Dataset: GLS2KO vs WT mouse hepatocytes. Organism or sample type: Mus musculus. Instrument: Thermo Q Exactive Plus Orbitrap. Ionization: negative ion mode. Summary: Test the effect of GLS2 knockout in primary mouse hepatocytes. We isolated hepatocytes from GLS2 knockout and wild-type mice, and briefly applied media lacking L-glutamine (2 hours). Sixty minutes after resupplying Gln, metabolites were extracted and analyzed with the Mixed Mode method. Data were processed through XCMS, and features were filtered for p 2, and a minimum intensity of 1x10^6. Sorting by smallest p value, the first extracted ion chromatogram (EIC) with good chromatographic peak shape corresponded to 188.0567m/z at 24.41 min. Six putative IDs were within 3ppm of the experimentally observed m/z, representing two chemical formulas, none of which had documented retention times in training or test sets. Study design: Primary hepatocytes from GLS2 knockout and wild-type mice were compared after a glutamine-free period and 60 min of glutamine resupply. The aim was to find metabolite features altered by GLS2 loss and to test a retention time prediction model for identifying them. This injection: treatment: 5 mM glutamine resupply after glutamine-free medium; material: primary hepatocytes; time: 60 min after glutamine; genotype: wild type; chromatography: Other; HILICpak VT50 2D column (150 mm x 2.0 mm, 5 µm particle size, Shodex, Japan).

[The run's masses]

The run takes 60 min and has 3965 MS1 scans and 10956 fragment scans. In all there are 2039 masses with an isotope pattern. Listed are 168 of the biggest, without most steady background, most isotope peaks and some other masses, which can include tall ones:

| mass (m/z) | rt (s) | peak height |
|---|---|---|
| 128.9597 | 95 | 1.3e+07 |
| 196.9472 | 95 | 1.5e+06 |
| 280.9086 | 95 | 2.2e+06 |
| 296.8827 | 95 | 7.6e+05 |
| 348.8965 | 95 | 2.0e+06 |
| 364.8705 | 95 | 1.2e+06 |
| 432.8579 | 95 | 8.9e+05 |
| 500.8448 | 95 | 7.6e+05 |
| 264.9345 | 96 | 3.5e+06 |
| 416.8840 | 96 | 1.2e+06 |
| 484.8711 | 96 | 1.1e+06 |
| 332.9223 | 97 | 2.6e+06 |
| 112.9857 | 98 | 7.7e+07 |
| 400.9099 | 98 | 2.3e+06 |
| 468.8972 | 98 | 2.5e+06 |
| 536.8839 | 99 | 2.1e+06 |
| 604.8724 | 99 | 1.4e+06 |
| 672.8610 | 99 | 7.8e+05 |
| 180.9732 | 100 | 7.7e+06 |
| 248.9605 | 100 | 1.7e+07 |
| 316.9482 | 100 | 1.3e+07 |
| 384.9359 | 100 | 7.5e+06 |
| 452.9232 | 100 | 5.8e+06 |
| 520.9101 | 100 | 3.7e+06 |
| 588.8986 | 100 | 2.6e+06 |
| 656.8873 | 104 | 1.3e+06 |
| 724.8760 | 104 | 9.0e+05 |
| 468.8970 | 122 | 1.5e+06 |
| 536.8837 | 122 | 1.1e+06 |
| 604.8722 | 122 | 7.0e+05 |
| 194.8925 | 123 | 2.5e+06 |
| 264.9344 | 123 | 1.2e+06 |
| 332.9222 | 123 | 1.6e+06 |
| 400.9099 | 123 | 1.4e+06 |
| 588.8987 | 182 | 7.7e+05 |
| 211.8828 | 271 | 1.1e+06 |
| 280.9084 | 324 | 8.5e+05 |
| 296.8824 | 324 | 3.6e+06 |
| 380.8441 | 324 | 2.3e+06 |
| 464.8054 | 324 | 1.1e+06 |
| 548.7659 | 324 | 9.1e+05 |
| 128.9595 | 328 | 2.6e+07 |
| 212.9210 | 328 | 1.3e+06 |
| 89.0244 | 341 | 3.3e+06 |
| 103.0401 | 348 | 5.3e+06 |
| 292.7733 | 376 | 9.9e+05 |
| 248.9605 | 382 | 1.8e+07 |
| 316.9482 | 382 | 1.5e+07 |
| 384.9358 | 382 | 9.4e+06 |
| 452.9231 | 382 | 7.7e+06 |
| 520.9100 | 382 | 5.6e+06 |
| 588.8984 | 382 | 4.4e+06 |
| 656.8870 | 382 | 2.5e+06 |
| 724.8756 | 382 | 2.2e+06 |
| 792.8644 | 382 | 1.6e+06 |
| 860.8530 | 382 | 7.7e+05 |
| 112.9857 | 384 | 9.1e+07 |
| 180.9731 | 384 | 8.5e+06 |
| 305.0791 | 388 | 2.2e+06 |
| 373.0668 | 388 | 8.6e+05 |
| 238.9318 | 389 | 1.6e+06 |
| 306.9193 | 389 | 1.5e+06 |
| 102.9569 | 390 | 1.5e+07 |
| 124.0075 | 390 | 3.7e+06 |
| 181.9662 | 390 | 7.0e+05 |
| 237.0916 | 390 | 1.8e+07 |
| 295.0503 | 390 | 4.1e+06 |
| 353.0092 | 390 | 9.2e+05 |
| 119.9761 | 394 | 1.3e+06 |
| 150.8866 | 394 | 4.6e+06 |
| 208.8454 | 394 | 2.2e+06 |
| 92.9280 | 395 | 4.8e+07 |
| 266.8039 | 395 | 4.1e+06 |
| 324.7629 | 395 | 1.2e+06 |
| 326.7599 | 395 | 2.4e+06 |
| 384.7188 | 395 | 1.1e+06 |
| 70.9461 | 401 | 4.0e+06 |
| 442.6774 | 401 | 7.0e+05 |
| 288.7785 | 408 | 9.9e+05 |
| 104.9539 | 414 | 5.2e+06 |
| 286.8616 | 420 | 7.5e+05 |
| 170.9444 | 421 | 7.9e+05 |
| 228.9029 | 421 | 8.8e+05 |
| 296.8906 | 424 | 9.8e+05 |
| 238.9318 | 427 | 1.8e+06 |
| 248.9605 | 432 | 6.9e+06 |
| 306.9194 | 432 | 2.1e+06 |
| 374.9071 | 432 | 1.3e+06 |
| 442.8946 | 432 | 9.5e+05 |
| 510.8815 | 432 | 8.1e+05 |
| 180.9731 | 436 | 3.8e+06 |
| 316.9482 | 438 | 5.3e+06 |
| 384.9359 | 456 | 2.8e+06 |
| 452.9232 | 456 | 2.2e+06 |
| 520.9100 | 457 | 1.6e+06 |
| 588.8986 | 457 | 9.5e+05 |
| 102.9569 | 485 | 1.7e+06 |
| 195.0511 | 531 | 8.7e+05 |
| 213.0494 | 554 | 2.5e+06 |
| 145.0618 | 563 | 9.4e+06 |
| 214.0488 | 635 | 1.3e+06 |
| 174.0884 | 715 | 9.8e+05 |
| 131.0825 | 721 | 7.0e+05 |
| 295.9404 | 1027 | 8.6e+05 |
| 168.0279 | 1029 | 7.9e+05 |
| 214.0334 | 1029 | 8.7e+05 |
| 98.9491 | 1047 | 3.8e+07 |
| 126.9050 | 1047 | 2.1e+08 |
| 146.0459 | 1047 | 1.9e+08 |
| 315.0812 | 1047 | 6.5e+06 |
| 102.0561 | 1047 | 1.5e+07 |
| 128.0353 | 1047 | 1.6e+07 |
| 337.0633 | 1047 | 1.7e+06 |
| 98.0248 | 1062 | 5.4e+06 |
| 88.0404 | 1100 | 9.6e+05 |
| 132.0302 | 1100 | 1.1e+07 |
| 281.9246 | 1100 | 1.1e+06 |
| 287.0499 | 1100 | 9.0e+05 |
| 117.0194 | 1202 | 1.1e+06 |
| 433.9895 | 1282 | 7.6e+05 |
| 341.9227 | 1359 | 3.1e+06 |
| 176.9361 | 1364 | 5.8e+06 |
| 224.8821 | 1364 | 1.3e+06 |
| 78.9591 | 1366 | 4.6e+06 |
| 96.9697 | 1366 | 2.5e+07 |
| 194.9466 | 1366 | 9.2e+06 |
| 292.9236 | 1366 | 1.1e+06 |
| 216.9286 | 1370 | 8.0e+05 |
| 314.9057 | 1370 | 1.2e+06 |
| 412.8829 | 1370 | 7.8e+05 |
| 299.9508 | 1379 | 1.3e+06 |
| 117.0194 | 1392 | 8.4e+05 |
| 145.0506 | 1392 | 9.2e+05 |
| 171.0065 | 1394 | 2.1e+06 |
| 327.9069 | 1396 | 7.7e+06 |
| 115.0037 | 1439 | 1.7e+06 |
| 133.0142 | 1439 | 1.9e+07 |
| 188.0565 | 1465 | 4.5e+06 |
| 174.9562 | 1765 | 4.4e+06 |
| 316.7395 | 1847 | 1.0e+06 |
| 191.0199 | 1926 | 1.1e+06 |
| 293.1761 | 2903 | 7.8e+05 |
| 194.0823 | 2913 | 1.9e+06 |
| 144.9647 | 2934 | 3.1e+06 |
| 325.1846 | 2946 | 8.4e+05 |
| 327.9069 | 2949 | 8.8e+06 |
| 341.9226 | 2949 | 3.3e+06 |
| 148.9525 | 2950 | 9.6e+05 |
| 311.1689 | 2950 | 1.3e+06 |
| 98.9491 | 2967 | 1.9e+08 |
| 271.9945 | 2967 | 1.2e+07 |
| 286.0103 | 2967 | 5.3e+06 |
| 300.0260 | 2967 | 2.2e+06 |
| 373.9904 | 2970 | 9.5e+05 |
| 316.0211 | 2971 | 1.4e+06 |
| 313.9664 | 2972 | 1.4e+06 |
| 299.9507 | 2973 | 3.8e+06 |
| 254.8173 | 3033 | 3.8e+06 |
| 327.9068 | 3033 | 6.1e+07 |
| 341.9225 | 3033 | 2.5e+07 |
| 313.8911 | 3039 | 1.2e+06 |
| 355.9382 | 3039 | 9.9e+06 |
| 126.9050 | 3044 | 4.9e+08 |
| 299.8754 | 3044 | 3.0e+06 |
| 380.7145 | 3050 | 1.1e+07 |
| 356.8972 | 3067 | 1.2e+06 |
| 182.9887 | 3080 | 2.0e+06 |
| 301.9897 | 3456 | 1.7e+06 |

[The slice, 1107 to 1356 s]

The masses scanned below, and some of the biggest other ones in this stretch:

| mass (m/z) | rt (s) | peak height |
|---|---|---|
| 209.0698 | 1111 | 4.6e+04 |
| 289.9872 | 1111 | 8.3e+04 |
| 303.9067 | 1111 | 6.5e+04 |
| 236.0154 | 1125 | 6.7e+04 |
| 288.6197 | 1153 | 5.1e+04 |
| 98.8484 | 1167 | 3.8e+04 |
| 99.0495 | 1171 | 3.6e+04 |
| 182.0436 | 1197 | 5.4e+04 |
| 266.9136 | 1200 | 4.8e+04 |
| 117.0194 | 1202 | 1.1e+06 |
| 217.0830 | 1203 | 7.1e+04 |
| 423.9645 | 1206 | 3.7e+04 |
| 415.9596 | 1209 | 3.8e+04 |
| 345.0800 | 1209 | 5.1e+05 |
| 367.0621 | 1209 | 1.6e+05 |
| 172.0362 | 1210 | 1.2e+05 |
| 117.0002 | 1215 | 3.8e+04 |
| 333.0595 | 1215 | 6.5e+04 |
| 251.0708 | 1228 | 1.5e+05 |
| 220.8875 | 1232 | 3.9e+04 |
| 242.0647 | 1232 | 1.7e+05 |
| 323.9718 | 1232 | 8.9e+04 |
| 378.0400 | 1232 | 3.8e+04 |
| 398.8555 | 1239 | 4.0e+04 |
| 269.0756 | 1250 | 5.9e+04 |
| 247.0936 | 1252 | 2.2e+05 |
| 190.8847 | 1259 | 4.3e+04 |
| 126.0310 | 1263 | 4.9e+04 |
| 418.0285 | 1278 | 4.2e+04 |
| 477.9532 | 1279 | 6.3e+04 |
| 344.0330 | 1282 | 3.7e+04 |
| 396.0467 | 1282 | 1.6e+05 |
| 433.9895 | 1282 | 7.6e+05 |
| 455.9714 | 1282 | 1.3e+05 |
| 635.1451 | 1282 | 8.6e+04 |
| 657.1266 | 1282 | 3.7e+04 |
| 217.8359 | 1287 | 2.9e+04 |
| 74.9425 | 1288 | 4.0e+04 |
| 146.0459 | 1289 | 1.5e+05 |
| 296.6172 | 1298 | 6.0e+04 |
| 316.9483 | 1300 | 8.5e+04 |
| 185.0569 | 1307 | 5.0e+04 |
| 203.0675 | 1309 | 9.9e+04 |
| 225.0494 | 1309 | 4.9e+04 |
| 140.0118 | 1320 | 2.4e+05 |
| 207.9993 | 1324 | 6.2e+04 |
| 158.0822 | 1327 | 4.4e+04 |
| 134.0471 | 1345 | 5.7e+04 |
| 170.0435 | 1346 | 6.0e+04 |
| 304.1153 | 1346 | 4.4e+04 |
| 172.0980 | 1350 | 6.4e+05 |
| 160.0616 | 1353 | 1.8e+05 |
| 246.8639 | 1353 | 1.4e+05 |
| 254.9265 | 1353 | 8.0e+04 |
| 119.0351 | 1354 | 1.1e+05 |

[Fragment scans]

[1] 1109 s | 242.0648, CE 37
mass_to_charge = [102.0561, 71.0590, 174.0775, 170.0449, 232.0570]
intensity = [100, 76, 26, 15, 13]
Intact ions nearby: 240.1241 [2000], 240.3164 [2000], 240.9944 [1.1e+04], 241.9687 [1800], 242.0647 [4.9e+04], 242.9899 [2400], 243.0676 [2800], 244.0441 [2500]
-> C8H13NNaO6-; most likely C7H13NO4 as [M-H+HCOONa]-. No structure assigned. Another ion of the same compound would help confirm this. Confidence 0.92.
Annotated peaks:
102.0561: C4H8NO2-
174.0775: C7H12NO4- (loss of CHNaO2)

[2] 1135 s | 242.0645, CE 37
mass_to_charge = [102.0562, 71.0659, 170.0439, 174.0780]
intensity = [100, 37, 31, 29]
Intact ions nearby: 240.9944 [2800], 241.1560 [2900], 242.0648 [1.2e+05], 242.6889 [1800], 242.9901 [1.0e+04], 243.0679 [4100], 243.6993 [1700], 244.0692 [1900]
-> C8H13NNaO6-; most likely C7H13NO4 as [M-H+HCOONa]-. No structure assigned. Confidence 0.92. Likely class: Carboxylic acids and derivatives. Another ion of the same compound would help confirm this.
Annotated peaks:
102.0562: C4H8NO2-
170.0439: C5H9NNaO4- (loss of C3H4O2)
174.0780: C7H12NO4- (loss of CHNaO2)

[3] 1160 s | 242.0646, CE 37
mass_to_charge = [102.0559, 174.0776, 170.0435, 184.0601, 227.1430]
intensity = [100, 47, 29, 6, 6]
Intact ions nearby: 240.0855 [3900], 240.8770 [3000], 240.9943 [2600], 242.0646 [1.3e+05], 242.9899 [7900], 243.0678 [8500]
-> C8H13NNaO6-; most likely C7H13NO4 as [M-H+HCOONa]-. No structure assigned. Another ion of the same compound would help confirm this. Confidence 0.92.
Annotated peaks:
102.0559: C4H8NO2-
170.0435: C5H9NNaO4- (loss of C3H4O2)
174.0776: C7H12NO4- (loss of CHNaO2)
184.0601: C6H11NNaO4- (loss of C2H2O2)

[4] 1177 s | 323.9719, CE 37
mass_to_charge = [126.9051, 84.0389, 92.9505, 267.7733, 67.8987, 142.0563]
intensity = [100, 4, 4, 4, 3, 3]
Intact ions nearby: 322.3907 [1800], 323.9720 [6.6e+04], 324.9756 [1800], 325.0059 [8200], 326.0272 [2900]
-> Reads as inorganic or metal-containing ion. Confidence 0.65.

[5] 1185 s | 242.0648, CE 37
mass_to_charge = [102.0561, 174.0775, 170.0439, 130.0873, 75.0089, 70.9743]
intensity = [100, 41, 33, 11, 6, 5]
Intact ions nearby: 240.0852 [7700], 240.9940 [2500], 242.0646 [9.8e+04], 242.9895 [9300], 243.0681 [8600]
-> C8H13NNaO6-; most likely C7H13NO4 as [M-H+HCOONa]-. No structure assigned. Confidence 0.92. Likely class: Carboxylic acids and derivatives. Another ion of the same compound would help confirm this.
Annotated peaks:
75.0089: C2H3O3-
102.0561: C4H8NO2-
130.0873: C6H12NO2-
170.0439: C5H9NNaO4- (loss of C3H4O2)
174.0775: C7H12NO4- (loss of CHNaO2)

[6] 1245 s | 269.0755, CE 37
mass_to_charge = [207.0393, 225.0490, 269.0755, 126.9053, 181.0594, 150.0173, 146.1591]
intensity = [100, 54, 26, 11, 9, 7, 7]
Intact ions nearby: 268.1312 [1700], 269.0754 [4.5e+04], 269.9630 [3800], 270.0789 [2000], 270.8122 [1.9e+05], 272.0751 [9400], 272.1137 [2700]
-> C9H14N2NaO6-; most likely C9H16N2O6 as [M+Na-2H]-. No structure assigned. Confidence 0.92. Likely class: Carboxylic acids and derivatives. Another ion of the same compound would help confirm this.
Annotated peaks:
150.0173: C5H5NNaO3-
181.0594: C6H10N2NaO3- (loss of C3H4O3)
207.0393: C7H8N2NaO4- (loss of C2H6O2)
225.0490: C7H10N2NaO5- (loss of C2H4O)
269.0755: precursor

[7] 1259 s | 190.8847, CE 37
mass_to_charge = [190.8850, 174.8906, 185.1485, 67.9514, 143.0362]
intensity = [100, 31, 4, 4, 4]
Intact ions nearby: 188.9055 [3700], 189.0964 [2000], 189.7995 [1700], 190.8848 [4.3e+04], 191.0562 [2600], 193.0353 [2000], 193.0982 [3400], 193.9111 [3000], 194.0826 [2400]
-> Reads as inorganic or metal-containing ion. Confidence 0.65.

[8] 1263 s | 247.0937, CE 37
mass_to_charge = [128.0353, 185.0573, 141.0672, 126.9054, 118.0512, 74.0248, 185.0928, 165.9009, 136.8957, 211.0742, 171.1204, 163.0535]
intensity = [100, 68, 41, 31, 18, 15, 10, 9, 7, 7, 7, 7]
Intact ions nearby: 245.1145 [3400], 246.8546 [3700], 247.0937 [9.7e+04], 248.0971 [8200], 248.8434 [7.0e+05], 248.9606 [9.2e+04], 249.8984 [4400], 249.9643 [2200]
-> This mass peaks at the same time as that of scan 6, and together they fit one molecule, C9H16N2O6, as [M+Na-2H]- there and [M-H]- here. [M-H]- of C9H16N2O6; a weak lead is gamma-glutamylthreonine, CC(O)C(NC(=O)CCC(N)C(=O)O)C(=O)O or something close to it. Confidence 0.51.
Ranked candidates for C9H16N2O6 [M-H]-:
gamma-glutamylthreonine, CC(O)C(NC(=O)CCC(N)C(=O)O)C(=O)O 42%
Glu-Thr, CC(O)C(NC(=O)C(N)CCC(=O)O)C(=O)O 5%
not listed 53%
Annotated peaks:
74.0248: C2H4NO2-
118.0512: C4H8NO3-
128.0353: C5H6NO3-
141.0672: C6H9N2O2-
185.0573: C7H9N2O4- (loss of C2H6O2)
185.0928: C8H13N2O3- (loss of CH2O3)

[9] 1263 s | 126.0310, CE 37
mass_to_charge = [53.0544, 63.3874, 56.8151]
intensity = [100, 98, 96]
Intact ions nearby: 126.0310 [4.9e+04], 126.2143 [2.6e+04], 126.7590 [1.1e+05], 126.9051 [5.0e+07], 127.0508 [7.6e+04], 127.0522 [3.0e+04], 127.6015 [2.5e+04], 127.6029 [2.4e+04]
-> The ion is C4H4N3O2-. A better scan would help confirm this. Some main peaks are unassigned, so the spectrum may be mixed. The spectrum may be mixed.

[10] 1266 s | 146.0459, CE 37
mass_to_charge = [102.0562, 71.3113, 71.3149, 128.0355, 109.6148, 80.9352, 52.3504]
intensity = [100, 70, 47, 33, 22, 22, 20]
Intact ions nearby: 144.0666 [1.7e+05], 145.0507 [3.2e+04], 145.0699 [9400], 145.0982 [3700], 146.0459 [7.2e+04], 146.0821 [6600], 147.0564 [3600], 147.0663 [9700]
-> C5H8NO4-; most likely C5H9NO4 as [M-H]-. No structure assigned. Some main peaks are unassigned, so the spectrum may be mixed.

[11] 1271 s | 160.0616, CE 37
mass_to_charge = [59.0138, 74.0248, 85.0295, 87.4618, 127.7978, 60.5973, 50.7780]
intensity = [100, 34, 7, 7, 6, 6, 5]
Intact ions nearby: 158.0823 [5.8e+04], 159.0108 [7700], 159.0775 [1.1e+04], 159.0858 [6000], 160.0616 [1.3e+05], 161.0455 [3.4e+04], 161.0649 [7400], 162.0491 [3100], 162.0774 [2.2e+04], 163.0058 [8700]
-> The ion is C6H10NO4-. Confidence 1.00.
Annotated peaks:
59.0138: C2H3O2-
74.0248: C2H4NO2- (loss of C4H6O2)
85.0295: C4H5O2- (loss of C2H5NO2)

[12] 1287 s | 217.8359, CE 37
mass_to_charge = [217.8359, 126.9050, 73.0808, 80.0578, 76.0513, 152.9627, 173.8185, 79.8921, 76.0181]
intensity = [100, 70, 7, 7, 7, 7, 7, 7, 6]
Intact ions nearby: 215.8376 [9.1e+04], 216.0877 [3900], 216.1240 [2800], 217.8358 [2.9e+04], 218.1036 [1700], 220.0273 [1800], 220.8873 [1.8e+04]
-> Reads as inorganic or metal-containing ion. Confidence 0.65.

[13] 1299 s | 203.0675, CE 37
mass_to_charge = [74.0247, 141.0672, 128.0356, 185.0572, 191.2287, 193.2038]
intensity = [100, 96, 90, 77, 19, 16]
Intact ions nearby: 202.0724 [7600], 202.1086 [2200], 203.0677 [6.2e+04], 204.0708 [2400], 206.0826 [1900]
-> Best ion formula, uncertain: C7H11N2O5-. Another ion of the same compound would help confirm this. Confidence 0.70.
Annotated peaks:
74.0247: C2H4NO2-
128.0356: C5H6NO3- (loss of C2H5NO2)
141.0672: C6H9N2O2- (loss of CH2O3)
185.0572: C7H9N2O4- (loss of H2O)

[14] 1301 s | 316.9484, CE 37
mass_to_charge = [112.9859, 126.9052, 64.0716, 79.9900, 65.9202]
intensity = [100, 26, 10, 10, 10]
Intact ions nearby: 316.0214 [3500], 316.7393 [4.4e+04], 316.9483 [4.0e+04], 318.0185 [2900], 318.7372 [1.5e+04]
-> Reads as inorganic or metal-containing ion. Confidence 0.65. The spectrum may be mixed.

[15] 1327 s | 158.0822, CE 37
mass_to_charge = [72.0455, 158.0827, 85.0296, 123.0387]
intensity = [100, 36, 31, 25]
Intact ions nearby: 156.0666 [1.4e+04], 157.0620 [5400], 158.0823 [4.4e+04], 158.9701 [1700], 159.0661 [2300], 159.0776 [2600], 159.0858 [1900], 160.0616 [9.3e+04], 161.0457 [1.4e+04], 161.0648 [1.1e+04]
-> The ion is C7H12NO3-. Confidence 0.93.
Annotated peaks:
72.0455: C3H6NO- (loss of C4H6O2)
85.0296: C4H5O2- (loss of C3H7NO)
158.0827: precursor

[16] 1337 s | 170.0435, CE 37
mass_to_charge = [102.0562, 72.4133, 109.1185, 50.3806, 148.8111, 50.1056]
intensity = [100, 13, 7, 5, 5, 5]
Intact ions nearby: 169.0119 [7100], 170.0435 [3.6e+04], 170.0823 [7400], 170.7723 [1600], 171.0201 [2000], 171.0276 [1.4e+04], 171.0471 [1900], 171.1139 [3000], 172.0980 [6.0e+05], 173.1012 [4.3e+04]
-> Best ion formula, uncertain: C5H9NNaO4-. Another ion of the same compound would help confirm this. Confidence 0.87.
Annotated peaks:
102.0562: C4H8NO2- (loss of CHNaO2)

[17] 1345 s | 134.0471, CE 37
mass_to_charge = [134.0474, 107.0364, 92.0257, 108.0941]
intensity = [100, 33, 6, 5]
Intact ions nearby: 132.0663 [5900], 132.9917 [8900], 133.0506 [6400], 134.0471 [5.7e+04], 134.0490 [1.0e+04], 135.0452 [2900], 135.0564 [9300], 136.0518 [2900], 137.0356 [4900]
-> The ion is C5H4N5-. Confidence 1.00.
Annotated peaks:
92.0257: C4H2N3- (loss of CH2N2)
107.0364: C4H3N4- (loss of HCN)
134.0474: precursor

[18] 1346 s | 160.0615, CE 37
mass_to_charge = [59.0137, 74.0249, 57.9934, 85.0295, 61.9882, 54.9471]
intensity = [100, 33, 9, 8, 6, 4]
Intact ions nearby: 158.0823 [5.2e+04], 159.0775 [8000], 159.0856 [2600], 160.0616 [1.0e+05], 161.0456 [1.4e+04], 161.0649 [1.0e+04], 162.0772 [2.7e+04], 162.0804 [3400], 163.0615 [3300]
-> The ion is C6H10NO4-. Confidence 1.00.
Annotated peaks:
57.9934: CNO2-
59.0137: C2H3O2-
74.0249: C2H4NO2- (loss of C4H6O2)
85.0295: C4H5O2- (loss of C2H5NO2)

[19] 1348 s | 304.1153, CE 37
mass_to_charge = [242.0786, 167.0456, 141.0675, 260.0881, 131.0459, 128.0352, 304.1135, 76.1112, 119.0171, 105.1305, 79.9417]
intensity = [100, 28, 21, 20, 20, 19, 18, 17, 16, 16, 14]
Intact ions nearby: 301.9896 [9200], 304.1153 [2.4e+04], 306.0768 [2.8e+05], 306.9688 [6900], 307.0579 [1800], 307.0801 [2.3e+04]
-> [M-H]- of C11H19N3O7; a weak lead is Glu-Thr-Gly, CC(O)C(NC(=O)C(N)CCC(=O)O)C(=O)NCC(=O)O or something close to it. Confidence 0.50.
Ranked candidates for C11H19N3O7 [M-H]-:
Glu-Thr-Gly, CC(O)C(NC(=O)C(N)CCC(=O)O)C(=O)NCC(=O)O 42%
Glu-Gly-Thr, CC(O)C(NC(=O)CNC(=O)C(N)CCC(=O)O)C(=O)O 13%
not listed 45%
Annotated peaks:
128.0352: C5H6NO3-
131.0459: C4H7N2O3-
141.0675: C6H9N2O2-
167.0456: C7H7N2O3-
242.0786: C9H12N3O5- (loss of C2H6O2)
304.1135: precursor

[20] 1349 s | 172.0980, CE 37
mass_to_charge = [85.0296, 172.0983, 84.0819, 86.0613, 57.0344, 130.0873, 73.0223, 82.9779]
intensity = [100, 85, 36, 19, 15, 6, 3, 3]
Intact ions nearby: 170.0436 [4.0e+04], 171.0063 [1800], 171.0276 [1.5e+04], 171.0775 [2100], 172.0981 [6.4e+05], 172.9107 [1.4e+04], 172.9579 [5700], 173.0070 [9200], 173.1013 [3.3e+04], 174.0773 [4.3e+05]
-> C8H14NO3-; most likely C8H15NO3 as [M-H]-. No structure assigned. Confidence 0.99.
Ranked candidates for C8H15NO3 [M-H]-:
CC(C)(C(=O)O)N1CCOCC1 33%
not listed 67%
Annotated peaks:
57.0344: C3H5O-
84.0819: C5H10N- (loss of C3H4O3)
85.0296: C4H5O2- (loss of C4H9NO)
86.0613: C4H8NO- (loss of C4H6O2)
130.0873: C6H12NO2- (loss of C2H2O)
172.0983: precursor

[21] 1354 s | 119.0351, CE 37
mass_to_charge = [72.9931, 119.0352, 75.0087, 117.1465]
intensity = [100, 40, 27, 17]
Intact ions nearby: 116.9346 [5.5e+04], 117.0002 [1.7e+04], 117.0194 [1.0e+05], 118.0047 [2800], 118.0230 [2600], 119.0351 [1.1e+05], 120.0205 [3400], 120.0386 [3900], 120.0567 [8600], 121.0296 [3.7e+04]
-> The ion is C4H7O4-. Confidence 1.00.
Annotated peaks:
72.9931: C2HO3- (loss of C2H6O)
75.0087: C2H3O3- (loss of C2H4O)
119.0352: precursor

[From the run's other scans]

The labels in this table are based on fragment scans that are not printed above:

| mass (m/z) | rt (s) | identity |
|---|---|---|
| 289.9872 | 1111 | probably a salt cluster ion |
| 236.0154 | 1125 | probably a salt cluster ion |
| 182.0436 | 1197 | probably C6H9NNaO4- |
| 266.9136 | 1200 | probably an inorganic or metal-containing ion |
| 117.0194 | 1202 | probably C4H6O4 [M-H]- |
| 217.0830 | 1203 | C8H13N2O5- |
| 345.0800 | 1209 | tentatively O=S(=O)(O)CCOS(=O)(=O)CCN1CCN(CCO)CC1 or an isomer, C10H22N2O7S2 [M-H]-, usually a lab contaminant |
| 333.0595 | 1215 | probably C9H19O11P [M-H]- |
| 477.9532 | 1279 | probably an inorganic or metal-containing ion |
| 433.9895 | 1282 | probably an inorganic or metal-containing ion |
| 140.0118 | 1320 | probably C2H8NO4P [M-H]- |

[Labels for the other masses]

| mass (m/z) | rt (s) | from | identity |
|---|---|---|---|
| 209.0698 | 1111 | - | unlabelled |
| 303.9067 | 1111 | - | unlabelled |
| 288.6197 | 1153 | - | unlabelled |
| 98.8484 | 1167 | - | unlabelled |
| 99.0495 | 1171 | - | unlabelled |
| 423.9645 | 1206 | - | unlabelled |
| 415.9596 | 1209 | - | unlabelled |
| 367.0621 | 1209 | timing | probably [M+Na-2H]- of the molecule that gives 345.0800 (tentatively O=S(=O)(O)CCOS(=O)(=O)CCN1CCN(CCO)CC1 or an isomer), usually a lab contaminant |
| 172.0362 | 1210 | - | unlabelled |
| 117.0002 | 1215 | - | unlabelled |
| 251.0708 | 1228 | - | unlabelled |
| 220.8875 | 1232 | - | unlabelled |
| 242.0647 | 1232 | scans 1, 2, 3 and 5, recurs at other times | probably C7H13NO4 [M-H+HCOONa]- (perhaps background, or a peak's tail) |
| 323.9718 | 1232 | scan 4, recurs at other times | probably an inorganic or metal-containing ion (perhaps background, or a peak's tail) |
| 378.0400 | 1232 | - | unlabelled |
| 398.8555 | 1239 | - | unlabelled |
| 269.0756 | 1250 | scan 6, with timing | probably [M+Na-2H]- of the molecule that gives 247.0936 (tentatively gamma-glutamylthreonine or an isomer) |
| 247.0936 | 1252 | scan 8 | tentatively gamma-glutamylthreonine or an isomer, C9H16N2O6 [M-H]- |
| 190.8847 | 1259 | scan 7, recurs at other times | probably an inorganic or metal-containing ion (perhaps background, or a peak's tail) |
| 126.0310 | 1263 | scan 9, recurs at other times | probably C4H4N3O2- (the spectrum may be mixed) (perhaps background, or a peak's tail) |
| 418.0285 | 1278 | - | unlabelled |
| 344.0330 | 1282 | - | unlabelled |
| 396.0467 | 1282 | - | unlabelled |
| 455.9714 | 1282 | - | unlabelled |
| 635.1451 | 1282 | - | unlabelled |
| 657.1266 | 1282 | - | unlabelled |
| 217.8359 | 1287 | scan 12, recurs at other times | probably an inorganic or metal-containing ion (perhaps background, or a peak's tail) |
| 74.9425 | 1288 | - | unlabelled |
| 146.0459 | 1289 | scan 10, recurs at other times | probably C5H9NO4 [M-H]- (the spectrum may be mixed) (perhaps background, or a peak's tail) |
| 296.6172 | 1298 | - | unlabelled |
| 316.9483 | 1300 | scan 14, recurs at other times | probably an inorganic or metal-containing ion (perhaps background, or a peak's tail) |
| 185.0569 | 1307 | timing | probably [M-H-H2O]- of the molecule that gives 203.0675 (tentatively C7H12N2O5) |
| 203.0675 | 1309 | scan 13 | tentatively C7H11N2O5-, which with 225.0494 and 185.0569 fits [M-H]- of C7H12N2O5 |
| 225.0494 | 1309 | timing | probably [M+Na-2H]- of the molecule that gives 203.0675 (tentatively C7H12N2O5) |
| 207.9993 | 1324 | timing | probably [M-H+HCOONa]- of the molecule that gives 140.0118 (C2H8NO4P) |
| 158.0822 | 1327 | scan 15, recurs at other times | C7H12NO3- (perhaps background, or a peak's tail) |
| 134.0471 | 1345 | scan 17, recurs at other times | C5H4N5- (perhaps background, or a peak's tail) |
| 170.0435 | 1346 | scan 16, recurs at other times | tentatively C5H9NNaO4- (perhaps background, or a peak's tail) |
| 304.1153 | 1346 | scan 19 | tentatively Glu-Thr-Gly or an isomer, C11H19N3O7 [M-H]- |
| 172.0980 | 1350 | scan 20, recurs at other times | probably C8H15NO3 [M-H]- (perhaps background, or a peak's tail) |
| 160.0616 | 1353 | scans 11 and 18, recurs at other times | C6H10NO4- (perhaps background, or a peak's tail) |
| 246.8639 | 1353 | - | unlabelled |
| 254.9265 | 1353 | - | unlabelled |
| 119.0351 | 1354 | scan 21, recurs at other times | C4H7O4- (perhaps background, or a peak's tail) |

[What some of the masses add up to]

- At 1209 s, 2 masses probably come from one molecule, tentatively O=S(=O)(O)CCOS(=O)(=O)CCN1CCN(CCO)CC1 or an isomer (C10H22N2O7S2), usually a lab contaminant: 345.0800 [M-H]- and 367.0621 [M+Na-2H]-.
- At 1252 s, 2 masses probably come from one molecule, tentatively gamma-glutamylthreonine or an isomer (C9H16N2O6): 247.0936 [M-H]- and 269.0756 [M+Na-2H]-.
- At 1309 s, 3 masses probably come from one molecule, C7H12N2O5: 203.0675 [M-H]-, 225.0494 [M+Na-2H]- and 185.0569 [M-H-H2O]-.
- At 1320 s, 2 masses probably come from one molecule, C2H8NO4P: 140.0118 [M-H]- and 207.9993 [M-H+HCOONa]-.